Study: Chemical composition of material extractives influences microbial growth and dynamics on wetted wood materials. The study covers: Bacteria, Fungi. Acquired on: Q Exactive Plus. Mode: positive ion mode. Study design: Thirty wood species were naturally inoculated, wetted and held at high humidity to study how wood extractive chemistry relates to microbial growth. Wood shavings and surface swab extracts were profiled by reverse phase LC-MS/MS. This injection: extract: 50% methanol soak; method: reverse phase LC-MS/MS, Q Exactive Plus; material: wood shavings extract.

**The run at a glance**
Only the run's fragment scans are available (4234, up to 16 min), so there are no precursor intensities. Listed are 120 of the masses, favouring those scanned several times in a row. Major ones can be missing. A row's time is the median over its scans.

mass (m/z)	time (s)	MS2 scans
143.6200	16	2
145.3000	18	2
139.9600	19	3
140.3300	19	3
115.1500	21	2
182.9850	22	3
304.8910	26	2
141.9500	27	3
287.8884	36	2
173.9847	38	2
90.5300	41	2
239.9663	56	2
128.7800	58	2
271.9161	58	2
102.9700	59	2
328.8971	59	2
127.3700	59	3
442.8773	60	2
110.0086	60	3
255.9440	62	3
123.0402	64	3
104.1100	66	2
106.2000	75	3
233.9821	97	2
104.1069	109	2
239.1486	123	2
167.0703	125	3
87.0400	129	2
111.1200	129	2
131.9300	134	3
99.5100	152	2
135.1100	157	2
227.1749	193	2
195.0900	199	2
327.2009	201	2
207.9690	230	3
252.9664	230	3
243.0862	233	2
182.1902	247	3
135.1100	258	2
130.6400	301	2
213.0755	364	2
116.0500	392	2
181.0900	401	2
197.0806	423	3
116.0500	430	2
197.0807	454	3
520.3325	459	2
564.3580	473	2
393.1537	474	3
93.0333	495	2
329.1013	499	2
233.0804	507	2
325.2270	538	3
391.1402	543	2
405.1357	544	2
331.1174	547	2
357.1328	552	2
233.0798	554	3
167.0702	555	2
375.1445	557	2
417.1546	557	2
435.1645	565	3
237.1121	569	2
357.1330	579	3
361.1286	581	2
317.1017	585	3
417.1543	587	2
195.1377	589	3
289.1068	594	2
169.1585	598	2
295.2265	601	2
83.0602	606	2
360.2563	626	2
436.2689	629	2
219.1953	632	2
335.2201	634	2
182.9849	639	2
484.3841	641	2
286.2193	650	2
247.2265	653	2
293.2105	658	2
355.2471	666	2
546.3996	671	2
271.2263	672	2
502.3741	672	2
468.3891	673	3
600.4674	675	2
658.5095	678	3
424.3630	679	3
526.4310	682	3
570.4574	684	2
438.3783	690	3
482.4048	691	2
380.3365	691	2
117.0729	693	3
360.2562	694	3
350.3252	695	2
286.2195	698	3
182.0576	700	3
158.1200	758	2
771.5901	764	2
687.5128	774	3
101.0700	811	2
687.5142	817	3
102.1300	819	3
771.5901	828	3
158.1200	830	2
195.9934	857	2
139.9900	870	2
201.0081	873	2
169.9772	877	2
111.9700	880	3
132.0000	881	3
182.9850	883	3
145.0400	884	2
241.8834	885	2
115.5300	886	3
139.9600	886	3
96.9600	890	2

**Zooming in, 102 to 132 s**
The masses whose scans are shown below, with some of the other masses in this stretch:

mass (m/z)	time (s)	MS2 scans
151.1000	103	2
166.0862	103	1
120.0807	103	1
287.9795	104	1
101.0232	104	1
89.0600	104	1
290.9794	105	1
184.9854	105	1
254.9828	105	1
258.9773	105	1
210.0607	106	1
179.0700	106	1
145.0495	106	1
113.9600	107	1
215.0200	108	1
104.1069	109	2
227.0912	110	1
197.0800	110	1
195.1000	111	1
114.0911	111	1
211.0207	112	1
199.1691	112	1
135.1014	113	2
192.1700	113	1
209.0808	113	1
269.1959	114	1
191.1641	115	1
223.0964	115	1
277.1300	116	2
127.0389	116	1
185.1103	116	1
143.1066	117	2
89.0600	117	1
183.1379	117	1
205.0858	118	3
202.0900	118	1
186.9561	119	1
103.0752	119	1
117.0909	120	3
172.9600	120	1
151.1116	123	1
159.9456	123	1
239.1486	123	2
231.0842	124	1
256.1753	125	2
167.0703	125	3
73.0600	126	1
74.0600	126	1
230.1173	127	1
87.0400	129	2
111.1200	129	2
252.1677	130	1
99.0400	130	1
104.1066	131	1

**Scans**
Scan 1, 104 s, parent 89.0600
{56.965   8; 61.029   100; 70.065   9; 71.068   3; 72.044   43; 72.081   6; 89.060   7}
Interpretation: The ion is C4H9O2+. May be an in-source fragment.
Assigned peaks: 61.029 = C2H5O2+; 89.060 = C4H9O2+ precursor

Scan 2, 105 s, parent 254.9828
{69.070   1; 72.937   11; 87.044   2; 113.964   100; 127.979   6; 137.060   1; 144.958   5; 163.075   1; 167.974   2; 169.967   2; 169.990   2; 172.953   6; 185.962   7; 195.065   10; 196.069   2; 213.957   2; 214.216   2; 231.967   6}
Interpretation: Likely inorganic or metal-containing ion.

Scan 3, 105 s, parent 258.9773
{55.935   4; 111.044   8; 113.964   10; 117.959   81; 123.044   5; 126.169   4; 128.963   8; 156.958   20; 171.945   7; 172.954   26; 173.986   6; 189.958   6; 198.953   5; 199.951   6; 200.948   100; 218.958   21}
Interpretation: Likely inorganic or metal-containing ion.

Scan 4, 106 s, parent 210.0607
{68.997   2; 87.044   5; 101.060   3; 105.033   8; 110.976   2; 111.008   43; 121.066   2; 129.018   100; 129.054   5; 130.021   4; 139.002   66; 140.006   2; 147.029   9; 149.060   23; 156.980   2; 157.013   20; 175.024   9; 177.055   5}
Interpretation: [M+NH4]+ of C6H8O7, probably Citric acid, O=C(O)CC(O)(CC(=O)O)C(=O)O. Likely class: Carboxylic acids and derivatives.
Assigned peaks: 87.044 = C4H7O2+; 111.008 = C5H3O3+; 129.018 = C5H5O4+; 147.029 = C5H7O5+; 157.013 = C6H5O5+; 175.024 = C6H7O6+
Structure candidates for C6H8O7 [M+NH4]+, most likely first: Citric acid, O=C(O)CC(O)(CC(=O)O)C(=O)O, p=0.80; other, p=0.20

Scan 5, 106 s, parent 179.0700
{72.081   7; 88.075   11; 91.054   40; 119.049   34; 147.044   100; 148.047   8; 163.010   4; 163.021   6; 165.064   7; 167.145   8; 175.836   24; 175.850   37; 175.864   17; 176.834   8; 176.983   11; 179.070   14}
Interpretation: Ion C10H11O3+, likely [M+H]+ of C10H10O3; structure open.
Assigned peaks: 91.054 = C7H7+; 119.049 = C8H7O+; 147.044 = C9H7O2+; 179.070 = C10H11O3+ precursor
Structure candidates for C10H10O3 [M+H]+, most likely first: Methyl 4-hydroxycinnamate, COC(=O)C=Cc1ccc(O)cc1, p=0.43; methyl 3-(oxepin-4-yl)prop-2-enoate, COC(=O)C=CC1=CC=COC=C1, p=0.07; COC(=O)C=CC1C=CC(=O)C=C1 (in silico), p=0.03; other, p=0.47

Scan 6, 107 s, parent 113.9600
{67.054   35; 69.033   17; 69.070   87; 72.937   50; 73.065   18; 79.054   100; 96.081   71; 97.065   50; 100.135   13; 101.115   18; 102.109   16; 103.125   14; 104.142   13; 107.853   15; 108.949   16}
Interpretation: No formula scored well. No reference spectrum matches.

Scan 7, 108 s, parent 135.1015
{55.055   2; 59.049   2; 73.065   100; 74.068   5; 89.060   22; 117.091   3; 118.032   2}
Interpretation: [M+H]+ of C6H14O3, probably 2-(2-Ethoxyethoxy)ethanol, CCOCCOCCO. Likely class: Organooxygen compounds.
Assigned peaks: 73.065 = C4H9O+ from *CCOCC; 89.060 = C4H9O2+
Structure candidates for C6H14O3 [M+H]+, most likely first: 2-(2-Ethoxyethoxy)ethanol, CCOCCOCCO, p=0.80; other, p=0.20

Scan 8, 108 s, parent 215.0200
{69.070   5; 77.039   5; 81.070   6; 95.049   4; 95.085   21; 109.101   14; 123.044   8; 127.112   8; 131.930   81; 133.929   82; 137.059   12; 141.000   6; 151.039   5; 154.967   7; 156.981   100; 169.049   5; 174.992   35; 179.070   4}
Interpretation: Low-mass fragments fit 77.039 C6H5+. No formula scored well. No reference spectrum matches.

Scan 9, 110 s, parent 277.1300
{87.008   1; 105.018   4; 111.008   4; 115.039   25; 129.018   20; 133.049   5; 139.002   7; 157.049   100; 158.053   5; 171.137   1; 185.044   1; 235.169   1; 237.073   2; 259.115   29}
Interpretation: Best structure, with high confidence: Triethyl citrate, CCOC(=O)CC(O)(CC(=O)OCC)C(=O)OCC (C12H20O7, [M+H]+). Likely class: Carboxylic acids and derivatives.
Assigned peaks: 115.039 = C5H7O3+; 129.018 = C5H5O4+; 133.049 = C5H9O4+; 157.049 = C7H9O4+; 259.115 = C12H19O6+
Structure candidates for C12H20O7 [M+H]+, most likely first: Triethyl citrate, CCOC(=O)CC(O)(CC(=O)OCC)C(=O)OCC, p=0.91; other, p=0.09

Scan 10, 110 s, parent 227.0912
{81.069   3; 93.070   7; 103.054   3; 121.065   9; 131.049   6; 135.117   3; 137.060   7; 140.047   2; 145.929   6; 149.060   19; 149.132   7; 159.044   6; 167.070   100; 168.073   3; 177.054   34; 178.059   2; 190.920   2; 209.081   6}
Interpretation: Ion C11H15O5+, likely [M+H]+ of C11H14O5; structure open.
Assigned peaks: 93.070 = C7H9+; 121.065 = C8H9O+; 131.049 = C9H7O+; 137.060 = C8H9O2+; 149.060 = C9H9O2+; 159.044 = C10H7O2+; 167.070 = C9H11O3+; 177.054 = C10H9O3+; 209.081 = C11H13O4+

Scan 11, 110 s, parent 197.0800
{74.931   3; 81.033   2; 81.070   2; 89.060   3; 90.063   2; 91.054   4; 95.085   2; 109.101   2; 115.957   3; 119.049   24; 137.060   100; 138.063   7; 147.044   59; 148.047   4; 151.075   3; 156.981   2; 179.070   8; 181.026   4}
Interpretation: [M+H]+ of C10H12O4; a weak lead is 4Hydroxy3MEthoxyPhenylPropionic acid, COc1cc(CCC(=O)O)ccc1O or something close to it.
Assigned peaks: 119.049 = C8H7O+; 137.060 = C8H9O2+; 147.044 = C9H7O2+; 179.070 = C10H11O3+
Structure candidates for C10H12O4 [M+H]+, most likely first: 4Hydroxy3MEthoxyPhenylPropionic acid, COc1cc(CCC(=O)O)ccc1O, p=0.12; COc1cc(CC(=O)CO)ccc1O, p=0.09; 1-(4-hydroxy-3-methoxyphenyl)-2-methoxyethanone, COCC(=O)c1ccc(O)c(OC)c1, p=0.08; other, p=0.71

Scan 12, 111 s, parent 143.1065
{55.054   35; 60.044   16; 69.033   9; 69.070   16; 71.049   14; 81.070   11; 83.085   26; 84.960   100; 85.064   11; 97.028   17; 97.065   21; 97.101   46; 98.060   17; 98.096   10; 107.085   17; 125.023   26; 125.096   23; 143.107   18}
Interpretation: Ion C8H15O2+, likely [M+H]+ of C8H14O2; structure open.
Assigned peaks: 55.054 = C4H7+; 69.033 = C4H5O+; 69.070 = C5H9+; 71.049 = C4H7O+; 81.070 = C6H9+; 83.085 = C6H11+; 85.064 = C5H9O+; 97.065 = C6H9O+; 97.101 = C7H13+; 107.085 = C8H11+; 125.096 = C8H13O+; 143.107 = C8H15O2+ precursor

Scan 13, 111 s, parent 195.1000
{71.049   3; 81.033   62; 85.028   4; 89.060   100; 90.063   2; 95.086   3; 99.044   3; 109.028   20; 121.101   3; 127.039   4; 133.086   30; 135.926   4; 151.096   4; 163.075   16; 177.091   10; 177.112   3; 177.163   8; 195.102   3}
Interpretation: The ion is C11H15O3+.
Assigned peaks: 81.033 = C5H5O+; 109.028 = C6H5O2+; 127.039 = C6H7O3+; 163.075 = C10H11O2+; 177.091 = C11H13O2+; 195.102 = C11H15O3+ precursor

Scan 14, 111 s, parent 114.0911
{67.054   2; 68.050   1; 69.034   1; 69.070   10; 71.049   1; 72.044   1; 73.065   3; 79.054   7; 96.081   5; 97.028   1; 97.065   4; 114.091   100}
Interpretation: Ion C6H12NO+, likely [M+H]+ of C6H11NO; structure open.
Assigned peaks: 67.054 = C5H7+; 68.050 = C4H6N+; 69.034 = C4H5O+; 69.070 = C5H9+; 71.049 = C4H7O+; 72.044 = C3H6NO+; 73.065 = C4H9O+; 79.054 = C6H7+; 96.081 = C6H10N+; 97.065 = C6H9O+; 114.091 = C6H12NO+ precursor

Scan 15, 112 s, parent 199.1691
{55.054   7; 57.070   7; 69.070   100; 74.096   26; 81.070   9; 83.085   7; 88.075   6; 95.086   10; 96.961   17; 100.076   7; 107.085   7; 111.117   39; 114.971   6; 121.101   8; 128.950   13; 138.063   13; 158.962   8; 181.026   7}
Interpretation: Ion C12H23O2+, likely [M+H]+ of C12H22O2; structure open.
Assigned peaks: 55.054 = C4H7+; 57.070 = C4H9+; 69.070 = C5H9+; 81.070 = C6H9+; 83.085 = C6H11+; 95.086 = C7H11+; 107.085 = C8H11+; 111.117 = C8H15+; 121.101 = C9H13+

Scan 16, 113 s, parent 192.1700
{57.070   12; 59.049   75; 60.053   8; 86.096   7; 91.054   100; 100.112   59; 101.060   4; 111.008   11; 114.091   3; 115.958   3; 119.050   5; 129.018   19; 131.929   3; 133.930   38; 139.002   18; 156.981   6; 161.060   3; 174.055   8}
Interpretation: Low-mass fragments fit 100.112 C6H14N+, 86.096 C5H12N+, 59.049 C3H7O+, 57.070 C4H9+. Ranked ion formulas (unconfirmed): C8H22N3O2+ 0.11. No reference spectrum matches.

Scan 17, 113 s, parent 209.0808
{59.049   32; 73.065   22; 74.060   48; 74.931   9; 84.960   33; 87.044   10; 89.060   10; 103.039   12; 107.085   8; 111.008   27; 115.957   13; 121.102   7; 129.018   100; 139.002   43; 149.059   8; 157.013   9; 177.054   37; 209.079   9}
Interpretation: Best ion formula, uncertain: C11H13O4+.
Assigned peaks: 59.049 = C3H7O+; 73.065 = C4H9O+; 87.044 = C4H7O2+; 89.060 = C4H9O2+; 103.039 = C4H7O3+; 107.085 = C8H11+; 111.008 = C5H3O3+; 121.102 = C9H13+; 129.018 = C5H5O4+; 149.059 = C9H9O2+; 177.054 = C10H9O3+; 209.079 = C11H13O4+ precursor
Structure candidates for C11H12O4 [M+H]+, most likely first: Methyl ferulate, COC(=O)C=Cc1ccc(O)c(OC)c1, p=0.08; Sinapaldehyde, COc1cc(C=CC=O)cc(OC)c1O, p=0.07; other, p=0.85

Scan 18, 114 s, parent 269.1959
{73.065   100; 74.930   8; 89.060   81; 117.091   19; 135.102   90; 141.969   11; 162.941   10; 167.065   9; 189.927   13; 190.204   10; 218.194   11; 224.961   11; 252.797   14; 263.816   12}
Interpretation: Ion C12H29O6+, likely [2M+H]+ of C6H14O3; structure open. Another ion of the same compound would help confirm this.
Assigned peaks: 73.065 = C4H9O+; 89.060 = C4H9O2+; 117.091 = C6H13O2+; 135.102 = C6H15O3+

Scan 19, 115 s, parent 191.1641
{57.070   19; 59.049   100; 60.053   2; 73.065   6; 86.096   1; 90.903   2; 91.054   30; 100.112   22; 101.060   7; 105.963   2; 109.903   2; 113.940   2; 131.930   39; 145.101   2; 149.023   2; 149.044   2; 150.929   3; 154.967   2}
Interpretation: Ion C10H23O3+, likely [M+H]+ of C10H22O3; structure open. Likely class: Organooxygen compounds.
Assigned peaks: 57.070 = C4H9+; 59.049 = C3H7O+; 73.065 = C4H9O+; 101.060 = C5H9O2+
Structure candidates for C10H22O3 [M+H]+, most likely first: 1-(1-butoxypropoxy)propan-1-ol, CCCCOC(CC)OC(O)CC, p=0.05; 3-(3-butoxypropoxy)propan-1-ol, CCCCOCCCOCCCO (in silico), p=0.04; 1-(1-butoxypropan-2-yloxy)propan-2-ol, CCCCOCC(C)OCC(C)O, p=0.03; other, p=0.88

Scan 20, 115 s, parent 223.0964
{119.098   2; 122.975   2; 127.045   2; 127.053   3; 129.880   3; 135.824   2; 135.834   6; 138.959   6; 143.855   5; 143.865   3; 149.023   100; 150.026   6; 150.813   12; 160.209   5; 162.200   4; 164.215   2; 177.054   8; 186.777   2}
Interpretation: [M+H]+ of C12H14O4; probably Diethyl phthalate, CCOC(=O)c1ccccc1C(=O)OCC or a near isomer.
Assigned peaks: 149.023 = C8H5O3+; 177.054 = C10H9O3+
Structure candidates for C12H14O4 [M+H]+, most likely first: Diethyl phthalate, CCOC(=O)c1ccccc1C(=O)OCC, p=0.36; 3,3-diethoxy-2-benzofuran-1-one, CCOC1(OCC)OC(=O)c2ccccc21, p=0.06; ethyl 2-hydroxy-3-propanoylbenzoate, CCOC(=O)c1cccc(C(=O)CC)c1O, p=0.04; other, p=0.54

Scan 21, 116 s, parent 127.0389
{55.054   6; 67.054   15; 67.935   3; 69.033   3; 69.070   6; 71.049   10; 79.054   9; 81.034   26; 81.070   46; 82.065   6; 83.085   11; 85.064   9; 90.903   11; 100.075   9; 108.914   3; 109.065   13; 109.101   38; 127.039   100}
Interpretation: Best ion formula, uncertain: C6H7O3+.

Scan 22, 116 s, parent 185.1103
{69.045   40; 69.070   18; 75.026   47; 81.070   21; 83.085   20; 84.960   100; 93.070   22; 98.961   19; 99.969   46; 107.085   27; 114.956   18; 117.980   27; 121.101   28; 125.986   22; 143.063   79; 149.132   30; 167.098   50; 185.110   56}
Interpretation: Neutral losses: HCl to 149.132, C3H6 to 143.063. Low-mass fragments fit 149.132 C11H17+, 121.101 C9H13+, 83.085 C6H11+, 69.070 C5H9+, 69.045 C3H5N2+. No formula scored well. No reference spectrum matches.

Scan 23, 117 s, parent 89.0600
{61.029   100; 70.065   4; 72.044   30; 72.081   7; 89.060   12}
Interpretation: Ion C4H9O2+, likely [M+H]+ of C4H8O2; structure open.
Assigned peaks: 61.029 = C2H5O2+; 89.060 = C4H9O2+ precursor
Structure candidates for C4H8O2 [M+H]+, most likely first: Ethyl acetate, CCOC(C)=O, p=0.28; other, p=0.72

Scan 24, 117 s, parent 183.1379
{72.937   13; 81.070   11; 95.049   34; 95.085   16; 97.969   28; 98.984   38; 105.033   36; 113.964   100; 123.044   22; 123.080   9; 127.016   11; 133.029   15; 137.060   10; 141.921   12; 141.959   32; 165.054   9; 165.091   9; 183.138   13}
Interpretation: Ion C11H19O2+, likely [M+H]+ of C11H18O2; structure open. Much of the strong signal is not assigned to this ion.

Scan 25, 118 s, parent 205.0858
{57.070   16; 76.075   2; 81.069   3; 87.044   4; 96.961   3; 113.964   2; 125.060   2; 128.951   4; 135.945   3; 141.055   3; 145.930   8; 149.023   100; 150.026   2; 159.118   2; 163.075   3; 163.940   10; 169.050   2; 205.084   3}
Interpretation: Tentatively Monobutyl phthalate, CCCCOC(=O)c1ccccc1C(=O)O (C12H14O4, [M+H-H2O]+). Likely class: Benzene and substituted derivatives.
Assigned peaks: 57.070 = C4H9+; 149.023 = C8H5O3+; 205.084 = C12H13O3+ precursor
Structure candidates for C12H14O4 [M+H-H2O]+, most likely first: Monobutyl phthalate, CCCCOC(=O)c1ccccc1C(=O)O, p=0.58; other, p=0.42

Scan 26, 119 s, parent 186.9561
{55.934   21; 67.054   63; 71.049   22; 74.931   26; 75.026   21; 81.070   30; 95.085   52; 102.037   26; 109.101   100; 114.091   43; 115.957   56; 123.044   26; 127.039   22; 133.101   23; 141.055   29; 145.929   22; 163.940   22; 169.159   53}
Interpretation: Likely inorganic or metal-containing ion. A better scan would help confirm this.

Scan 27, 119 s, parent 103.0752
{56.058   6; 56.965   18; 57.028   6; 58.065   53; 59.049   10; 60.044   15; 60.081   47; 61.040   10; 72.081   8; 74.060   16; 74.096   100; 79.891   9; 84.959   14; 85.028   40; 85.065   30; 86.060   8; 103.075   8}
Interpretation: Ion C5H11O2+, likely [M+H]+ of C5H10O2; structure open.

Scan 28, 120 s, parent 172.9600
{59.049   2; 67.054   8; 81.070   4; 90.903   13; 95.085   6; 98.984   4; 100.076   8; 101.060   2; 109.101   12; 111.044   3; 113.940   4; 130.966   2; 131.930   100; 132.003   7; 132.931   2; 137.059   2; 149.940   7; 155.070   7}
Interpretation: Likely inorganic or metal-containing ion.

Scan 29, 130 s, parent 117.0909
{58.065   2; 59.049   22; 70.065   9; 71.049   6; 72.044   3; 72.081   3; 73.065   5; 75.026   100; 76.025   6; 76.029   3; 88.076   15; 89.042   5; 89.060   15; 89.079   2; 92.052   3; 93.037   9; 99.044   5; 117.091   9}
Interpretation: The ion is C6H13O2+. A better scan would help confirm this. Much of the strong signal is not assigned to this ion.

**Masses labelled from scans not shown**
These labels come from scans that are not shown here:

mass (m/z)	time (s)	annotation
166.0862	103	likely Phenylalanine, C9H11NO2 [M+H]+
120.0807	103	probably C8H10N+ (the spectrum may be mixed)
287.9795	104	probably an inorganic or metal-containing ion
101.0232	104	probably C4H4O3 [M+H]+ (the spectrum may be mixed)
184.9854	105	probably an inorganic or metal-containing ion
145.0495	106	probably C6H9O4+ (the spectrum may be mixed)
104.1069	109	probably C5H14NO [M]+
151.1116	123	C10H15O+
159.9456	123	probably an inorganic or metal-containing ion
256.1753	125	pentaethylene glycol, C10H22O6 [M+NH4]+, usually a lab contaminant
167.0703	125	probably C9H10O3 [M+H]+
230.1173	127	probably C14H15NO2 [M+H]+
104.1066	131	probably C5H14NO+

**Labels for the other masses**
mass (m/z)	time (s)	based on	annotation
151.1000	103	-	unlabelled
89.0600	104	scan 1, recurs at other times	C4H9O2+ (perhaps background, or a peak's tail)
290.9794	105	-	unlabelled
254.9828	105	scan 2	probably an inorganic or metal-containing ion
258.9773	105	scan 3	probably an inorganic or metal-containing ion
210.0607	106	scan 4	likely Citric acid, C6H8O7 [M+NH4]+
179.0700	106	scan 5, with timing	probably [M+H-H2O]+ of the molecule that gives 197.0800 (tentatively 4Hydroxy3MEthoxyPhenylPropionic acid or an isomer)
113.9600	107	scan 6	unlabelled
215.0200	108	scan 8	unlabelled
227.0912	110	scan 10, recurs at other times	probably C11H14O5 [M+H]+ (perhaps background, or a peak's tail)
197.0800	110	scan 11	tentatively 4Hydroxy3MEthoxyPhenylPropionic acid or an isomer, C10H12O4 [M+H]+
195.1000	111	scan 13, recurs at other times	C11H15O3+ (perhaps background, or a peak's tail)
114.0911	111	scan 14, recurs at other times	probably C6H11NO [M+H]+ (perhaps background, or a peak's tail)
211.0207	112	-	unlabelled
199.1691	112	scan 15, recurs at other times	probably C12H22O2 [M+H]+ (perhaps background, or a peak's tail)
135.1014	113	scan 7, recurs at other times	likely 2-(2-Ethoxyethoxy)ethanol, C6H14O3 [M+H]+, usually a lab contaminant (perhaps background, or a peak's tail)
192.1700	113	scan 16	unlabelled
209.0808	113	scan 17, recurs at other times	tentatively C11H13O4+ (perhaps background, or a peak's tail)
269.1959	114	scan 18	probably C6H14O3 [2M+H]+
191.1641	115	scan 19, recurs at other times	probably C10H22O3 [M+H]+ (perhaps background, or a peak's tail)
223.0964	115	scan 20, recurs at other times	likely Diethyl phthalate or an isomer, C12H14O4 [M+H]+, usually a lab contaminant (perhaps background, or a peak's tail)
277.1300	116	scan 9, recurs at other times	Triethyl citrate, C12H20O7 [M+H]+, usually a lab contaminant (perhaps background, or a peak's tail)
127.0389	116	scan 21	tentatively C6H7O3+
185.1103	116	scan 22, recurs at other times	unlabelled (perhaps background, or a peak's tail)
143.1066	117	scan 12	probably C8H14O2 [M+H]+
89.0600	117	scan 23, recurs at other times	probably C4H8O2 [M+H]+ (perhaps background, or a peak's tail)
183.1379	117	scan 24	probably C11H18O2 [M+H]+ (the spectrum may be mixed)
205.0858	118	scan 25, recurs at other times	tentatively Monobutyl phthalate, C12H14O4 [M+H-H2O]+, usually a lab contaminant (perhaps background, or a peak's tail)
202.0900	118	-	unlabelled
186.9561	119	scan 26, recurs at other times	probably an inorganic or metal-containing ion (perhaps background, or a peak's tail)
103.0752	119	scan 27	probably C5H10O2 [M+H]+
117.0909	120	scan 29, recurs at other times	probably C6H13O2+ (the spectrum may be mixed) (perhaps background, or a peak's tail)
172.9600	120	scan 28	probably an inorganic or metal-containing ion
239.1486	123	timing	probably [M+H]+ of the molecule that gives 256.1753 (pentaethylene glycol), usually a lab contaminant
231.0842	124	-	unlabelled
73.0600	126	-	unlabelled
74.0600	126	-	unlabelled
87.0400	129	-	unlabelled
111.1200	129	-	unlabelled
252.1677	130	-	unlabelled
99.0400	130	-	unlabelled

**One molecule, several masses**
- At 110 s, 2 masses probably come from one molecule, tentatively 4Hydroxy3MEthoxyPhenylPropionic acid or an isomer (C10H12O4): 197.0800 [M+H]+ and 179.0700 [M+H-H2O]+.
- At 125 s, 2 masses probably come from one molecule, pentaethylene glycol (C10H22O6), usually a lab contaminant: 256.1753 [M+NH4]+ and 239.1486 [M+H]+.